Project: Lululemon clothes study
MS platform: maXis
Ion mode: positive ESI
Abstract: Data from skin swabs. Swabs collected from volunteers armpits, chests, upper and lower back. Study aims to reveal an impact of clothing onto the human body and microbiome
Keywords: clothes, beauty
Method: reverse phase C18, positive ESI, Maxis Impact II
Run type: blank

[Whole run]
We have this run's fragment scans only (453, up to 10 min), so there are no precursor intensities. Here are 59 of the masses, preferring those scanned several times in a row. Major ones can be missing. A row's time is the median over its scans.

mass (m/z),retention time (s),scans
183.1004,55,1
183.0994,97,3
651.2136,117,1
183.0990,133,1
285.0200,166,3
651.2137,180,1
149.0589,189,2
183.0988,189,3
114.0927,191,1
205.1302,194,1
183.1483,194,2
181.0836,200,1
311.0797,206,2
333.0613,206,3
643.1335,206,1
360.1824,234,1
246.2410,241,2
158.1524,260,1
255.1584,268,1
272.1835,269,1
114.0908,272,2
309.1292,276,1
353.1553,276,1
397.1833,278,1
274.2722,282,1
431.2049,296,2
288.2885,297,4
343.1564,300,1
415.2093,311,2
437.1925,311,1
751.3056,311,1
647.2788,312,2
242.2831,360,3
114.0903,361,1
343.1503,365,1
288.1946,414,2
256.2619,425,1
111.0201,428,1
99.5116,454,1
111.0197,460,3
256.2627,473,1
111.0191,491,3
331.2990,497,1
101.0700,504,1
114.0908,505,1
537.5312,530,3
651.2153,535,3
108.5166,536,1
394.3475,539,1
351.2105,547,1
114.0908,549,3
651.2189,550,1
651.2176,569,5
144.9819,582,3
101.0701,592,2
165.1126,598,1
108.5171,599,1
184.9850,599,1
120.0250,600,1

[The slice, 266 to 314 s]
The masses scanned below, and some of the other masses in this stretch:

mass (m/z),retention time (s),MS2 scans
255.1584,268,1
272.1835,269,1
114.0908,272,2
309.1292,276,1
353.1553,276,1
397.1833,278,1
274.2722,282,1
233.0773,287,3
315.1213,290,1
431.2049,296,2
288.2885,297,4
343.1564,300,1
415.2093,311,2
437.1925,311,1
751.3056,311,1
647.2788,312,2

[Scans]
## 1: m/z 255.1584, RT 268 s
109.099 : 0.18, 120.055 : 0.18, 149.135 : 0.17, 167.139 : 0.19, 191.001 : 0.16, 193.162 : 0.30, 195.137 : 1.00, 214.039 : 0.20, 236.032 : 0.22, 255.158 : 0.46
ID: Tentative composition C14H23O4+. A better scan would help confirm this. Much of the strong signal is not assigned to this ion.

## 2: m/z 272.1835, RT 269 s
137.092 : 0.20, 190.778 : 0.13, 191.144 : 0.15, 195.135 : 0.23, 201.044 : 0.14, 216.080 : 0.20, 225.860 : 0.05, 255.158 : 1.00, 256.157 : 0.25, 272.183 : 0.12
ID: The ion is C14H26NO4+. A better scan would help confirm this. Confidence 0.92.
Fragment ions:
  191.144: C13H19O+
  255.158: C14H23O4+ (NH3 lost)
  256.157: C13H22NO4+ (CH4 lost)
  272.183: C14H26NO4+ (precursor)

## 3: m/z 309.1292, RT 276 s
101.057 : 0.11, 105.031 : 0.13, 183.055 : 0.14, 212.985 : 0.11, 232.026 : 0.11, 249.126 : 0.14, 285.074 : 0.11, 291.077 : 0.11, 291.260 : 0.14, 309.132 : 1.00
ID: Tentative composition C14H22NaO6+. Another ion of the same compound would help confirm this.

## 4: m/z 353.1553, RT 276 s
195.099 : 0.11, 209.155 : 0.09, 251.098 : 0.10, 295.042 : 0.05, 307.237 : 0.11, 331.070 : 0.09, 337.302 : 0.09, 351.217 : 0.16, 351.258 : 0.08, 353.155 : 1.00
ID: Tentative composition C16H26NaO7+. Another ion of the same compound would help confirm this.

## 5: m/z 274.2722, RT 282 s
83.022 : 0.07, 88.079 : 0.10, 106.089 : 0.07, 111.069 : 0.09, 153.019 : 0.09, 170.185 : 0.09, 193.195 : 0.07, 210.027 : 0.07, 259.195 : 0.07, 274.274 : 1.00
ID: Tentative composition C16H36NO2+. A better scan would help confirm this.

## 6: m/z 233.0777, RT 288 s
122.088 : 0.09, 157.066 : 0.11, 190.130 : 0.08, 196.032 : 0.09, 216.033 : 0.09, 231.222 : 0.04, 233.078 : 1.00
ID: Tentative composition C11H14NaO4+. A better scan would help confirm this.

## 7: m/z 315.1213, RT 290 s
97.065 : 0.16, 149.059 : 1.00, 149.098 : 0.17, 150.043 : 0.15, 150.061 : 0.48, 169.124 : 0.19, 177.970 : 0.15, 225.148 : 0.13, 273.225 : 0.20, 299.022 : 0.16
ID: Tentative composition C16H20NaO5+. A better scan would help confirm this. Confidence 0.70.
Possible structures for C16H20O5 [M+Na]+ (probability):
  27% 2-[2-(2-prop-2-ynoxyethoxy)ethoxy]ethyl benzoate, C#CCOCCOCCOCCOC(=O)c1ccccc1
  73% something else
Fragment ions:
  97.065: C6H9O+
  169.124: C10H17O2+

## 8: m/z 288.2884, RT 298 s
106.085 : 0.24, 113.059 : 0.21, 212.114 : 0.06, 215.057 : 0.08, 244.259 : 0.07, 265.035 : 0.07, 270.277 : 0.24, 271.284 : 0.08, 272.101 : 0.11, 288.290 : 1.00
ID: Tentative composition C17H38NO2+.

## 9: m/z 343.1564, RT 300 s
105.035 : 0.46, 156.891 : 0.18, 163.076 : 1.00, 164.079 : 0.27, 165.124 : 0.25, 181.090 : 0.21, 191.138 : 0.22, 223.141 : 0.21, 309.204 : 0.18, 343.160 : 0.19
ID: Tentatively Di(propylene glycol) dibenzoate, CC(COCC(C)OC(=O)c1ccccc1)OC(=O)c1ccccc1 (C20H22O5, [M+H]+). Much of the strong signal is not assigned to this ion.

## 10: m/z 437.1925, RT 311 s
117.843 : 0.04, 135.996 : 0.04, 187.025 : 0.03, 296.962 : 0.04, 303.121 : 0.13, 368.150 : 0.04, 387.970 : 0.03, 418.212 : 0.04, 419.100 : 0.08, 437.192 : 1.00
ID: Tentative composition C24H30NaO6+. Another ion of the same compound would help confirm this.

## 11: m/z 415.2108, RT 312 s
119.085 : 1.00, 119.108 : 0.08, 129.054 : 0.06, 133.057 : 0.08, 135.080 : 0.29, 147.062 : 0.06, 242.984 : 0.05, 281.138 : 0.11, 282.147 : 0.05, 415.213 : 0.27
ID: Tentative composition C24H31O6+. Confidence 0.60.
Fragment ions:
  119.085: C9H11+
  119.108: C6H15O2+
  129.054: C6H9O3+
  135.080: C9H11O+
  281.138: C15H21O5+
  415.213: C24H31O6+ (precursor)

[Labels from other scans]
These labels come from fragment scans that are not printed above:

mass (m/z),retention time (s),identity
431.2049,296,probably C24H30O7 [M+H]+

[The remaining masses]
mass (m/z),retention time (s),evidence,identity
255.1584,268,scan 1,tentatively C14H23O4+ (the spectrum may be mixed)
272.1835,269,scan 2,probably C14H26NO4+
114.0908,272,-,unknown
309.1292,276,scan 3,tentatively C14H22NaO6+
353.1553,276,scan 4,tentatively C16H26NaO7+
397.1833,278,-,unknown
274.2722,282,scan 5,tentatively C16H36NO2+
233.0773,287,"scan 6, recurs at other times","tentatively C11H14NaO4+ (perhaps background, or a peak's tail)"
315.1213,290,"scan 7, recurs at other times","tentatively C16H20NaO5+ (perhaps background, or a peak's tail)"
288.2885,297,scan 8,tentatively C17H38NO2+
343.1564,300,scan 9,"tentatively Di(propylene glycol) dibenzoate, C20H22O5 [M+H]+ (the spectrum may be mixed), usually a lab contaminant"
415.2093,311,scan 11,tentatively C24H31O6+
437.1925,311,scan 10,tentatively C24H30NaO6+
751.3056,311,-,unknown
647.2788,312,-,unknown